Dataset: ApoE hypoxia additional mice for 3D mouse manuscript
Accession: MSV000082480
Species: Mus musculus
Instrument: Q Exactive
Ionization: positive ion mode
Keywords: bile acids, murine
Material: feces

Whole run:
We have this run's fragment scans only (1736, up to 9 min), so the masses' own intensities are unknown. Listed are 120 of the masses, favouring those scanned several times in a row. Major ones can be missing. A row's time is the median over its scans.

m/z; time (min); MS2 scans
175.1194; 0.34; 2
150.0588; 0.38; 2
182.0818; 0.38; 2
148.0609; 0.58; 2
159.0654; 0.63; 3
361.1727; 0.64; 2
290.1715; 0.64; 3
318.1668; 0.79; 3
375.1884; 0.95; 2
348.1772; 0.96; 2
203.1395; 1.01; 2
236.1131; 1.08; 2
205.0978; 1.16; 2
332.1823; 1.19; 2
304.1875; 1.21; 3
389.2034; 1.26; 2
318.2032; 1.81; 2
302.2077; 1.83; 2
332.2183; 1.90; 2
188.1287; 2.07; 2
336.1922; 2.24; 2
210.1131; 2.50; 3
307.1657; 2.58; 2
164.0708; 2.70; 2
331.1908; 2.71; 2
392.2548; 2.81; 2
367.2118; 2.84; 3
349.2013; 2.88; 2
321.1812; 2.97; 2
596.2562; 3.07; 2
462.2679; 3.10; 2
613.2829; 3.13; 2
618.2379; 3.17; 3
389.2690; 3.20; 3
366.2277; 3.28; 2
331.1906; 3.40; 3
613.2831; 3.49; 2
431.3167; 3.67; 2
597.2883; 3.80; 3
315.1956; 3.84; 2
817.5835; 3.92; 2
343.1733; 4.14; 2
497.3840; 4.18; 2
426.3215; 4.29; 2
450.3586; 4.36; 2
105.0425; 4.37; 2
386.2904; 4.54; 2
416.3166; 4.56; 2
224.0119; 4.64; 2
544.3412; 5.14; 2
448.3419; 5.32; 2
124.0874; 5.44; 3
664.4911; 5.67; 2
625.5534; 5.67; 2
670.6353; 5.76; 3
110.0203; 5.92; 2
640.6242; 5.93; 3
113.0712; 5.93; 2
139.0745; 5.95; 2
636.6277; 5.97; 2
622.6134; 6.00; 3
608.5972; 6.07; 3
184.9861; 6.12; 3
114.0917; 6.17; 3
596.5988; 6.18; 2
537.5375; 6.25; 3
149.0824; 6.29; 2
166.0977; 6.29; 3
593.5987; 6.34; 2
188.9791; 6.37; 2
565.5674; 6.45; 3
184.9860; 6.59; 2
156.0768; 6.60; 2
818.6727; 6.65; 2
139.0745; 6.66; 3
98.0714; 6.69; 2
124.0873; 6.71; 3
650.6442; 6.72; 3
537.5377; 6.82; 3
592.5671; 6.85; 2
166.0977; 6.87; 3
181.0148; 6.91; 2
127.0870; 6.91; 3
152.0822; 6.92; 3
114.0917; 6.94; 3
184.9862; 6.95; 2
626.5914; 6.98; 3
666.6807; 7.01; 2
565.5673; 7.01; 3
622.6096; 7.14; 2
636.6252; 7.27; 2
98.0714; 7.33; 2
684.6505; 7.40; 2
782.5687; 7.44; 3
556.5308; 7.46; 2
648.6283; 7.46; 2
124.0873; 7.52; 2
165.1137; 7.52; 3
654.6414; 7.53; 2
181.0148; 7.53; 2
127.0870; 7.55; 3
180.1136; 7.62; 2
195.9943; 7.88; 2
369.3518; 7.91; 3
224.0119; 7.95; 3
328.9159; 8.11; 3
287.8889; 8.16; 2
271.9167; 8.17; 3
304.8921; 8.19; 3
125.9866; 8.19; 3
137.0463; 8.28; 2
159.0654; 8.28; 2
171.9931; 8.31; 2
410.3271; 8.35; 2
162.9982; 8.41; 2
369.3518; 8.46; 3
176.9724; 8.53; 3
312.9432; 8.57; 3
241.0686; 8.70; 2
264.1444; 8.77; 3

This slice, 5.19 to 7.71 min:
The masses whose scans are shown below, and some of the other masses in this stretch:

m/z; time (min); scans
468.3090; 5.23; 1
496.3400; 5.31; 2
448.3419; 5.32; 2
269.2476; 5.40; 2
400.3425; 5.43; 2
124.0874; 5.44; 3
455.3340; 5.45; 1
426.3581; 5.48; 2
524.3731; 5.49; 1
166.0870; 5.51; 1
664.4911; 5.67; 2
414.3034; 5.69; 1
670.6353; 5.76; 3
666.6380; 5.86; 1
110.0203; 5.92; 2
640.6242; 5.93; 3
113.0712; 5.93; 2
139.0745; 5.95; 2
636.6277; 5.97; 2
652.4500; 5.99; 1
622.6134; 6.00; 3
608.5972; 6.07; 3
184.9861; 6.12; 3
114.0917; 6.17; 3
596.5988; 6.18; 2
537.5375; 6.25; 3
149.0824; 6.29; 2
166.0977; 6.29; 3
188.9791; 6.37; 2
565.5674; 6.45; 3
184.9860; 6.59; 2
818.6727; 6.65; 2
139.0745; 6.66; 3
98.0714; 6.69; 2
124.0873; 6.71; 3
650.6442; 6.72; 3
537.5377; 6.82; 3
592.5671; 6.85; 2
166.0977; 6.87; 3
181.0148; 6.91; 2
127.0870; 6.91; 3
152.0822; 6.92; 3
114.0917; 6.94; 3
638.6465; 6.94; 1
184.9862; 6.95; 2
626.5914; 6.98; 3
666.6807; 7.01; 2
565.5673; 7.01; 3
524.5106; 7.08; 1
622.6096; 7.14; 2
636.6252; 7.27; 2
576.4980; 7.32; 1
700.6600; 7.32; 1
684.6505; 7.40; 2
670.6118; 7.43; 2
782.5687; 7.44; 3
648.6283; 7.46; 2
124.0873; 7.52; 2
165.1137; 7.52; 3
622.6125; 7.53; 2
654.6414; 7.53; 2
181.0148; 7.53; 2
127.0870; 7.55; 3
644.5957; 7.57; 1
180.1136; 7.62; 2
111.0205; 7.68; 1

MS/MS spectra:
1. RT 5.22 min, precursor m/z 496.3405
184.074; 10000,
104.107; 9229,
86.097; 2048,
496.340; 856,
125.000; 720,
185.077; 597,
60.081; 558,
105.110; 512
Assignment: Level 3: LPC 16:0 | C24H50NO7P | [M+H]+.
Peaks:
  60.081 C3H10N+
  86.097 C5H12N+
  104.107 C5H14NO+
  125.000 C2H6O4P+
  184.074 C5H15NO4P+
  496.340 C24H51NO7P+ (precursor)

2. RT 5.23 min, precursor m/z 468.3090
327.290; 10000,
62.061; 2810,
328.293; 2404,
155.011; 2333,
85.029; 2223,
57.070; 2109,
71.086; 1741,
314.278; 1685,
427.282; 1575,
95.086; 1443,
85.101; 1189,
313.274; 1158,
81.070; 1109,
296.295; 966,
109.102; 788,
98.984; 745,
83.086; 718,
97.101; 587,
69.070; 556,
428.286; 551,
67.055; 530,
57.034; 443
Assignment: [M+H]+ of LPE 17:0, C22H46NO7P (rule-based lipid annotation).
Peaks:
  57.034 C3H5O+
  57.070 C4H9+
  62.061 C2H8NO+
  67.055 C5H7+
  69.070 C5H9+
  71.086 C5H11+
  81.070 C6H9+
  83.086 C6H11+
  85.029 C4H5O2+
  85.101 C6H13+
  95.086 C7H11+
  97.101 C7H13+
  98.984 H4O4P+
  109.102 C8H13+
  155.011 C3H8O5P+
  296.295 C19H38NO+
  313.274 C19H37O3+
  327.290 C20H39O3+
  427.282 C20H44O7P+

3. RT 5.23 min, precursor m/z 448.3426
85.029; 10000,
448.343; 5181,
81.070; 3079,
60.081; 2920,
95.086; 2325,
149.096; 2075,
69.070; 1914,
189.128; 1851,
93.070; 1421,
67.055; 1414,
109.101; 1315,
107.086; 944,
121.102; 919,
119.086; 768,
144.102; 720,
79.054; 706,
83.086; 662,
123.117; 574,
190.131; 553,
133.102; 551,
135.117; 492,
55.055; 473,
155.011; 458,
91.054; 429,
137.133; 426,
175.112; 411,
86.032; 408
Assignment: [M+H]+ of CAR 20:4, C27H45NO4; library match, given at the level the spectrum supports. Class: acylcarnitine.
Peaks:
  55.055 C4H7+
  60.081 C3H10N+
  67.055 C5H7+
  69.070 C5H9+
  79.054 C6H7+
  81.070 C6H9+
  83.086 C6H11+
  85.029 C4H5O2+
  91.054 C7H7+
  93.070 C7H9+
  95.086 C7H11+
  107.086 C8H11+
  109.101 C8H13+
  119.086 C9H11+
  121.102 C9H13+
  123.117 C9H15+
  133.102 C10H13+
  135.117 C10H15+
  144.102 C7H14NO2+
  149.096 C10H13O+
  448.343 C27H46NO4+ (precursor)

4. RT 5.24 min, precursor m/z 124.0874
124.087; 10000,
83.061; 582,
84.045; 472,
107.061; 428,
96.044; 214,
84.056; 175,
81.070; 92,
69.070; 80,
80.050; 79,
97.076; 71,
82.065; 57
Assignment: Composition C6H10N3+; not identified further.
Peaks:
  69.070 C5H9+
  80.050 C5H6N+
  82.065 C5H8N+
  83.061 C4H7N2+
  84.056 C3H6N3+
  97.076 C5H9N2+
  107.061 C6H7N2+
  124.087 C6H10N3+ (precursor)

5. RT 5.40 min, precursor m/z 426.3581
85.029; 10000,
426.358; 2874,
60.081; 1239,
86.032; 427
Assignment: Composition C25H48NO4+; not identified further. Likely class: Fatty Acyls.
Peaks:
  60.081 C3H10N+
  85.029 C4H5O2+
  426.358 C25H48NO4+ (precursor)

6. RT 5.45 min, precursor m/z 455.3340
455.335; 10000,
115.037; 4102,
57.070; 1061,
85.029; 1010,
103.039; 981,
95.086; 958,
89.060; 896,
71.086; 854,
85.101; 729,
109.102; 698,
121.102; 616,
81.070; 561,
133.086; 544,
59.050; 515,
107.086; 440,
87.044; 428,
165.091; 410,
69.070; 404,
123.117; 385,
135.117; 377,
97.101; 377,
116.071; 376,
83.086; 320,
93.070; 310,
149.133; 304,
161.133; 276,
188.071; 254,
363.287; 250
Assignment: Best ion formula, uncertain: C24H48NaO6+. This scan alone may not settle the call.
Peaks:
  57.070 C4H9+
  59.050 C3H7O+
  69.070 C5H9+
  71.086 C5H11+
  81.070 C6H9+
  83.086 C6H11+
  85.029 C4H5O2+
  85.101 C6H13+
  87.044 C4H7O2+
  93.070 C7H9+
  95.086 C7H11+
  97.101 C7H13+
  103.039 C4H7O3+
  107.086 C8H11+
  109.102 C8H13+
  115.037 C3H8NaO3+
  121.102 C9H13+
  123.117 C9H15+
  135.117 C10H15+
  149.133 C11H17+
  161.133 C12H17+
  165.091 C10H13O2+
  363.287 C21H40NaO3+
  455.335 C24H48NaO6+ (precursor)

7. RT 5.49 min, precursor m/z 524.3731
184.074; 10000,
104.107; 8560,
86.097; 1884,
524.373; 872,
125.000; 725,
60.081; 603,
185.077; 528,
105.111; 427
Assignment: Fragments are those of a lysophosphatidylcholine. Mass fits LPC 18:0, C26H54NO7P, as [M+H]+.
Peaks:
  60.081 C3H10N+
  86.097 C5H12N+
  104.107 C5H14NO+
  125.000 C2H6O4P+
  184.074 C5H15NO4P+
  524.373 C26H55NO7P+ (precursor)

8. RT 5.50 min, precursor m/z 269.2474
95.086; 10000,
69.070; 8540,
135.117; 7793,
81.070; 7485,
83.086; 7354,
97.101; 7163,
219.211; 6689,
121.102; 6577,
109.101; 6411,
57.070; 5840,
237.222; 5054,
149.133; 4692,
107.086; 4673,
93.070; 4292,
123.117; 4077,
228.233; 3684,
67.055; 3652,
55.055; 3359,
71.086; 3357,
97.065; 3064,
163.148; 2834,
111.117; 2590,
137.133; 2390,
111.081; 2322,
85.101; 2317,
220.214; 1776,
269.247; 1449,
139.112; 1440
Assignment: Composition C17H33O2+; not identified further.
Peaks:
  55.055 C4H7+
  57.070 C4H9+
  67.055 C5H7+
  69.070 C5H9+
  71.086 C5H11+
  81.070 C6H9+
  83.086 C6H11+
  85.101 C6H13+
  93.070 C7H9+
  95.086 C7H11+
  97.065 C6H9O+
  97.101 C7H13+
  107.086 C8H11+
  109.101 C8H13+
  111.081 C7H11O+
  111.117 C8H15+
  121.102 C9H13+
  123.117 C9H15+
  135.117 C10H15+
  137.133 C10H17+
  139.112 C9H15O+
  219.211 C16H27+
  237.222 C16H29O+
  269.247 C17H33O2+ (precursor)

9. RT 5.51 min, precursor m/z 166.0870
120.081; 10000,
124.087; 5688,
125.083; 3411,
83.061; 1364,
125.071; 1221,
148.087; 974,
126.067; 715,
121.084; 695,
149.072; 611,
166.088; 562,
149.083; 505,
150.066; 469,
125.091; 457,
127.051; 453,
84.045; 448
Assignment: Likely Phenylalanine, NC(Cc1ccccc1)C(=O)O (C9H11NO2, [M+H]+).

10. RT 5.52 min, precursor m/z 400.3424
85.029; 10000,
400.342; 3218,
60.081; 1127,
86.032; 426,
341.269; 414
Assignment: Composition C23H46NO4+; not identified further.
Peaks:
  60.081 C3H10N+
  85.029 C4H5O2+
  341.269 C20H37O4+
  400.342 C23H46NO4+ (precursor)

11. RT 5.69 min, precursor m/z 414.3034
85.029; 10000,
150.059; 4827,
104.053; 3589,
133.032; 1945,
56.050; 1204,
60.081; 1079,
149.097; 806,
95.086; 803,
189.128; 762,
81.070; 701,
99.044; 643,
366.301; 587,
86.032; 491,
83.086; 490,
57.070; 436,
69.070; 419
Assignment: A weak lead: FA 18:1 amide of methionine, C23H43NO3S, [M+H]+.
Peaks:
  56.050 C3H6N+
  57.070 C4H9+
  60.081 C3H10N+
  69.070 C5H9+
  81.070 C6H9+
  83.086 C6H11+
  85.029 C4H5O2+
  95.086 C7H11+
  99.044 C5H7O2+
  104.053 C4H10NS+
  133.032 C5H9O2S+
  149.097 C10H13O+
  150.059 C5H12NO2S+
  189.128 C13H17O+
  366.301 C22H40NO3+

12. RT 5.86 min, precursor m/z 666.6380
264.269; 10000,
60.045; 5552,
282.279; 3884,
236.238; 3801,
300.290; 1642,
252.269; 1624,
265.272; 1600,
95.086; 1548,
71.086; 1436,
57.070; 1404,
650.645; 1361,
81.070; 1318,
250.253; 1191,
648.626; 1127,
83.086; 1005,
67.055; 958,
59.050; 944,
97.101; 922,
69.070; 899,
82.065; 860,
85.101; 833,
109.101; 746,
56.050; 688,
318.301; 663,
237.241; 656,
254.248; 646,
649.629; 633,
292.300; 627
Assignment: Likely formula C42H83NO4 ([M+H]+, ion C42H84NO4+).
Peaks:
  56.050 C3H6N+
  57.070 C4H9+
  59.050 C3H7O+
  60.045 C2H6NO+
  67.055 C5H7+
  69.070 C5H9+
  71.086 C5H11+
  81.070 C6H9+
  82.065 C5H8N+
  83.086 C6H11+
  85.101 C6H13+
  95.086 C7H11+
  97.101 C7H13+
  109.101 C8H13+
  236.238 C16H30N+
  250.253 C17H32N+
  252.269 C17H34N+
  254.248 C16H32NO+
  264.269 C18H34N+
  282.279 C18H36NO+
  292.300 C20H38N+
  300.290 C18H38NO2+
  318.301 C18H40NO3+

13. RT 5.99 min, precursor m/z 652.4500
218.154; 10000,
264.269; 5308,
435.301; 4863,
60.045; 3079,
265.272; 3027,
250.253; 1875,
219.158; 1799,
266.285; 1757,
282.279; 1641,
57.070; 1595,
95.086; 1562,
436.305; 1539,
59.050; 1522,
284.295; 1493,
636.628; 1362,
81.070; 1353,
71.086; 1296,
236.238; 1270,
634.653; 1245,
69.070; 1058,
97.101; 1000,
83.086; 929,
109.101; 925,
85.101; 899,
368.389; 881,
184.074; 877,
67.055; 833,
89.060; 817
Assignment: Small ions: 109.101 C8H13+, 97.101 C7H13+, 95.086 C7H11+, 89.060 C4H9O2+, 85.101 C6H13+, 83.086 C6H11+, 81.070 C6H9+, 71.086 C5H11+, 69.070 C5H9+, 67.055 C5H7+, 60.045 C2H6NO+, 59.050 C3H7O+, 57.070 C4H9+. No confident formula. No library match.

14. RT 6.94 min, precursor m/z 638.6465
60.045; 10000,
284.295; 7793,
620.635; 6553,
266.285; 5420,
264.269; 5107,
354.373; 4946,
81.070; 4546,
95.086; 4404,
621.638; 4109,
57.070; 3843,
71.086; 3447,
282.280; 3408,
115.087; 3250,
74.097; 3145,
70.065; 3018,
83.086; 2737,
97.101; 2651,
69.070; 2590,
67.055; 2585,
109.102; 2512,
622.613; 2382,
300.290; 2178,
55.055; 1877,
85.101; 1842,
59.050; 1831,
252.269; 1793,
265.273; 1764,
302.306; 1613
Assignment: A weak lead: Cer 41:0;O2, C41H83NO3, [M+H]+.
Peaks:
  55.055 C4H7+
  57.070 C4H9+
  59.050 C3H7O+
  60.045 C2H6NO+
  67.055 C5H7+
  69.070 C5H9+
  70.065 C4H8N+
  71.086 C5H11+
  74.097 C4H12N+
  81.070 C6H9+
  83.086 C6H11+
  85.101 C6H13+
  95.086 C7H11+
  97.101 C7H13+
  109.102 C8H13+
  252.269 C17H34N+
  264.269 C18H34N+
  266.285 C18H36N+
  282.280 C18H36NO+
  284.295 C18H38NO+
  300.290 C18H38NO2+
  302.306 C18H40NO2+
  354.373 C23H48NO+
  620.635 C41H82NO2+
  622.613 C40H80NO3+

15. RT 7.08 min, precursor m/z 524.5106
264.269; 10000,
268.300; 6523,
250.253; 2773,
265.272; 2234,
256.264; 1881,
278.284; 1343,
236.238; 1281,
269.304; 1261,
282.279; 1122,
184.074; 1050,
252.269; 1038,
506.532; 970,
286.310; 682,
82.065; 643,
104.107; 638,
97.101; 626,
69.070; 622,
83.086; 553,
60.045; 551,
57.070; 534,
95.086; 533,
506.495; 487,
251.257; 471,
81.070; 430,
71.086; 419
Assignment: Small ions: 104.107 C5H14NO+, 97.101 C7H13+, 95.086 C7H11+, 83.086 C6H11+, 82.065 C5H8N+, 69.070 C5H9+, 60.045 C2H6NO+, 57.070 C4H9+. No confident formula. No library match.

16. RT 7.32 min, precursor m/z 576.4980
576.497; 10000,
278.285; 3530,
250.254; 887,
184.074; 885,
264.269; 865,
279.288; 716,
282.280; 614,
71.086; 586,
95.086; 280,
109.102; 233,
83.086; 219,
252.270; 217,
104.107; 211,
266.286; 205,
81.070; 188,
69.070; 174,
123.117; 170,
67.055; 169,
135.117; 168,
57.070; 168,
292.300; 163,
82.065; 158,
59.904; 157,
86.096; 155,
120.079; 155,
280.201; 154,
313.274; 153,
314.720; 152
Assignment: A weak lead: Cer 34:1;O3, C34H67NO4, [M+Na]+. This ion alone may not settle the call.
Peaks:
  57.070 C4H9+
  67.055 C5H7+
  69.070 C5H9+
  71.086 C5H11+
  81.070 C6H9+
  82.065 C5H8N+
  83.086 C6H11+
  86.096 C5H12N+
  95.086 C7H11+
  104.107 C5H14NO+
  109.102 C8H13+
  120.079 C6H11NNa+
  123.117 C9H15+
  135.117 C10H15+
  250.254 C17H32N+
  252.270 C17H34N+
  264.269 C18H34N+
  266.286 C18H36N+
  278.285 C19H36N+
  282.280 C18H36NO+
  292.300 C20H38N+
  313.274 C19H37O3+
  576.497 C34H67NNaO4+ (precursor)

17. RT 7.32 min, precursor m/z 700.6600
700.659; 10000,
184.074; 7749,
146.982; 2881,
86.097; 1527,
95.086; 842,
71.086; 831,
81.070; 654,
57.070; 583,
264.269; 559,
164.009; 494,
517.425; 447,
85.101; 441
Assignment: Small ions: 95.086 C7H11+, 86.097 C5H12N+, 85.101 C6H13+, 81.070 C6H9+, 71.086 C5H11+, 57.070 C4H9+. No confident formula. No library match.

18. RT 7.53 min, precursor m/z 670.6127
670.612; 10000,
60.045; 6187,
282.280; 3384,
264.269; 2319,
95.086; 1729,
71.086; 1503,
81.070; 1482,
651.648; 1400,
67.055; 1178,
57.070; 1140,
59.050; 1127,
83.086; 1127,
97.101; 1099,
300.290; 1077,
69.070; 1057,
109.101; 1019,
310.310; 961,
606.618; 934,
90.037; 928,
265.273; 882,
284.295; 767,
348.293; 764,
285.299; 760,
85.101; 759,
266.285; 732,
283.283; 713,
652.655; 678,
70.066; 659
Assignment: A weak lead: Cer 42:2;O2, C42H81NO3, [M+Na]+. This ion alone may not settle the call.
Peaks:
  57.070 C4H9+
  59.050 C3H7O+
  60.045 C2H6NO+
  67.055 C5H7+
  69.070 C5H9+
  70.066 C4H8N+
  71.086 C5H11+
  81.070 C6H9+
  83.086 C6H11+
  85.101 C6H13+
  95.086 C7H11+
  97.101 C7H13+
  109.101 C8H13+
  264.269 C18H34N+
  266.285 C18H36N+
  282.280 C18H36NO+
  284.295 C18H38NO+
  300.290 C18H38NO2+
  310.310 C20H40NO+
  606.618 C40H80NO2+
  670.612 C42H81NNaO3+ (precursor)

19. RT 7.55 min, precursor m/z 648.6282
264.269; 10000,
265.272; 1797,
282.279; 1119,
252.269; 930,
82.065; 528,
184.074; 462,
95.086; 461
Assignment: Elutes with scan 18, and the two masses fit one molecule, C42H81NO3, as [M+Na]+ there and [M+H]+ here. Lipid: Cer 18:1;O2/24:1 (C42H81NO3, [M+H]+).
Peaks:
  82.065 C5H8N+
  95.086 C7H11+
  252.269 C17H34N+
  264.269 C18H34N+
  282.279 C18H36NO+

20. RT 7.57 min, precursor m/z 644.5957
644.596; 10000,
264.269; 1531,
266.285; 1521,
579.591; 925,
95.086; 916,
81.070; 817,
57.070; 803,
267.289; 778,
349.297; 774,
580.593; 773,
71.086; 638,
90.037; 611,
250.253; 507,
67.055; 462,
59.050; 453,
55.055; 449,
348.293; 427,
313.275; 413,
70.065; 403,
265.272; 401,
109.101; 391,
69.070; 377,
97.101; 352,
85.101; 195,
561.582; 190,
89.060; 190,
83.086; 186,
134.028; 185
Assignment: Small ions: 109.101 C8H13+, 97.101 C7H13+, 95.086 C7H11+, 89.060 C4H9O2+, 85.101 C6H13+, 83.086 C6H11+, 81.070 C6H9+, 71.086 C5H11+, 70.065 C4H8N+, 69.070 C5H9+, 67.055 C5H7+, 59.050 C3H7O+, 57.070 C4H9+, 55.055 C4H7+. Often a marker: 70.065 (proline immonium); isomers are possible. No confident formula. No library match.

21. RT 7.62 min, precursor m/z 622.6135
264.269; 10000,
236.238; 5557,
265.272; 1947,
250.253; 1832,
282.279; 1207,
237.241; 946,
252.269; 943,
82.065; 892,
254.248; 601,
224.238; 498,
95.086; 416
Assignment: Fragments are those of a ceramide. Mass fits Cer 40:1;O2, C40H79NO3, as [M+H]+.
Peaks:
  82.065 C5H8N+
  95.086 C7H11+
  224.238 C15H30N+
  236.238 C16H30N+
  250.253 C17H32N+
  252.269 C17H34N+
  254.248 C16H32NO+
  264.269 C18H34N+
  282.279 C18H36NO+

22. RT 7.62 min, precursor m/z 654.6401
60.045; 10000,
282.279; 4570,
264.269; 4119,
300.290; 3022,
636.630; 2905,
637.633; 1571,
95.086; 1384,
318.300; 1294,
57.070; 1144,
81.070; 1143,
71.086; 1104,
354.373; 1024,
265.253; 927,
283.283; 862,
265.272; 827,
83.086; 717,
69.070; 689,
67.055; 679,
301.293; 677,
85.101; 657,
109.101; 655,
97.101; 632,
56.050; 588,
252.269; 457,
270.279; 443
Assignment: A weak lead: Cer 41:0;O3, C41H83NO4, [M+H]+.
Peaks:
  56.050 C3H6N+
  57.070 C4H9+
  60.045 C2H6NO+
  67.055 C5H7+
  69.070 C5H9+
  71.086 C5H11+
  81.070 C6H9+
  83.086 C6H11+
  85.101 C6H13+
  95.086 C7H11+
  97.101 C7H13+
  109.101 C8H13+
  252.269 C17H34N+
  264.269 C18H34N+
  265.253 C18H33O+
  270.279 C17H36NO+
  282.279 C18H36NO+
  300.290 C18H38NO2+
  318.300 C18H40NO3+
  354.373 C23H48NO+
  636.630 C41H82NO3+

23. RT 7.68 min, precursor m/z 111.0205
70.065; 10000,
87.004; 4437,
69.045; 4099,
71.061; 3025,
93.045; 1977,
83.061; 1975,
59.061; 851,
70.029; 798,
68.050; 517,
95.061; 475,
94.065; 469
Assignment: No confident formula. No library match.

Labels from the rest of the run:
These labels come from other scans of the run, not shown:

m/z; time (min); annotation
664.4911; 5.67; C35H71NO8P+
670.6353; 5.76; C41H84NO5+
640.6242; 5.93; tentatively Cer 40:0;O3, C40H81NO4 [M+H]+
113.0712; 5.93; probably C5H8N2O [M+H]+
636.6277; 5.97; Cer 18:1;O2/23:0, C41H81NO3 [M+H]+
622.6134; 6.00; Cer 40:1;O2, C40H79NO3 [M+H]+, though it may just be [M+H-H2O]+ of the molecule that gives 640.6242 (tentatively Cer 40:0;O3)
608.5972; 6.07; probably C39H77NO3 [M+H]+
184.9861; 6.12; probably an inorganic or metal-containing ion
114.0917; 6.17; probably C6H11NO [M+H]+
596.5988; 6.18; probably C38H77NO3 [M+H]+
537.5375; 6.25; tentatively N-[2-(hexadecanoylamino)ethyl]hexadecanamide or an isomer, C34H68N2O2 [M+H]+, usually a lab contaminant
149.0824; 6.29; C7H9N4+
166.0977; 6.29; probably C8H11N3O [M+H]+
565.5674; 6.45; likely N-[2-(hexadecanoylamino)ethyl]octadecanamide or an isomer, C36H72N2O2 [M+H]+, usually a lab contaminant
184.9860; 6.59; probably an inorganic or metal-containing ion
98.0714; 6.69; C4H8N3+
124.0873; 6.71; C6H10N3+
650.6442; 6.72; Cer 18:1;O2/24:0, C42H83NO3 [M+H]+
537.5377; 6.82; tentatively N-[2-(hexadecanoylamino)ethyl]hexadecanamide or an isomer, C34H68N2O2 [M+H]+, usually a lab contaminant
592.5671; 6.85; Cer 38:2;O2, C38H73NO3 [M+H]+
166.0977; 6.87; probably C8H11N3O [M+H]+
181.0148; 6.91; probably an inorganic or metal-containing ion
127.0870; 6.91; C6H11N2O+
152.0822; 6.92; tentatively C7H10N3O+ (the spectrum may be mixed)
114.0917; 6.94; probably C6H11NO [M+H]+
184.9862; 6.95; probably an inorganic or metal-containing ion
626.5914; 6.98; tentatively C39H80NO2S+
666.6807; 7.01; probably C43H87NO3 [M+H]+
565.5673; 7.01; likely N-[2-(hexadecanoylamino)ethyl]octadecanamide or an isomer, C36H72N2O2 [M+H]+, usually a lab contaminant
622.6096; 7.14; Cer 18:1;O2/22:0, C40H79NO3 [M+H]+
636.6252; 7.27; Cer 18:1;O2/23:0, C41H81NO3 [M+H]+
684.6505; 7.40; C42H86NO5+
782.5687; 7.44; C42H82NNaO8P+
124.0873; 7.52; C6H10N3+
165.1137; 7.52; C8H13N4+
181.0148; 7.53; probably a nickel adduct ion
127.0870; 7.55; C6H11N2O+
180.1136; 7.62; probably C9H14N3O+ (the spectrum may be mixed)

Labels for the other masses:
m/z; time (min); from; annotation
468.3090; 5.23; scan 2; LPE 17:0, C22H46NO7P [M+H]+
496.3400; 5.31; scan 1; LPC 16:0, C24H50NO7P [M+H]+
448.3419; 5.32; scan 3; putatively CAR 20:4, C27H45NO4 [M+H]+
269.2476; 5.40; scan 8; C17H33O2+
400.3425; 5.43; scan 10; C23H46NO4+
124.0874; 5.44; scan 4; C6H10N3+
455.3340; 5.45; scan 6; tentatively C24H48NaO6+
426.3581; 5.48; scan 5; C25H48NO4+
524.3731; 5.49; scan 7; LPC 18:0, C26H54NO7P [M+H]+
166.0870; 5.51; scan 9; likely Phenylalanine, C9H11NO2 [M+H]+
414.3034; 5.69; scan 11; tentatively FA 18:1 amide of methionine, C23H43NO3S [M+H]+
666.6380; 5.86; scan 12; probably C42H83NO4 [M+H]+
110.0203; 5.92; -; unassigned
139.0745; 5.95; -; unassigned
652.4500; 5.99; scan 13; unassigned
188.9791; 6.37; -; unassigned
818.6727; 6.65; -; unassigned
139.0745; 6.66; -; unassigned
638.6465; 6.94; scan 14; tentatively Cer 41:0;O2, C41H83NO3 [M+H]+
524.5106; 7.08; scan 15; unassigned
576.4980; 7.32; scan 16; tentatively Cer 34:1;O3, C34H67NO4 [M+Na]+
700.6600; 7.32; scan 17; unassigned
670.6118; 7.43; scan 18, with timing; probably [M+Na]+ of the molecule that gives 648.6283 (Cer 18:1;O2/24:1)
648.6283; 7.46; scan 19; Cer 18:1;O2/24:1, C42H81NO3 [M+H]+
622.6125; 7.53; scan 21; Cer 40:1;O2, C40H79NO3 [M+H]+
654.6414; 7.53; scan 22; tentatively Cer 41:0;O3, C41H83NO4 [M+H]+
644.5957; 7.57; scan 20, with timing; probably [M+Na]+ of the molecule that gives 622.6125 (Cer 40:1;O2)
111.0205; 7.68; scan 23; unassigned

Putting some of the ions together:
- At 7.46 min, 2 masses probably come from one molecule, Cer 18:1;O2/24:1 (C42H81NO3): 648.6283 [M+H]+ and 670.6118 [M+Na]+.
- At 7.53 min, 2 masses probably come from one molecule, Cer 40:1;O2 (C40H79NO3): 622.6125 [M+H]+ and 644.5957 [M+Na]+.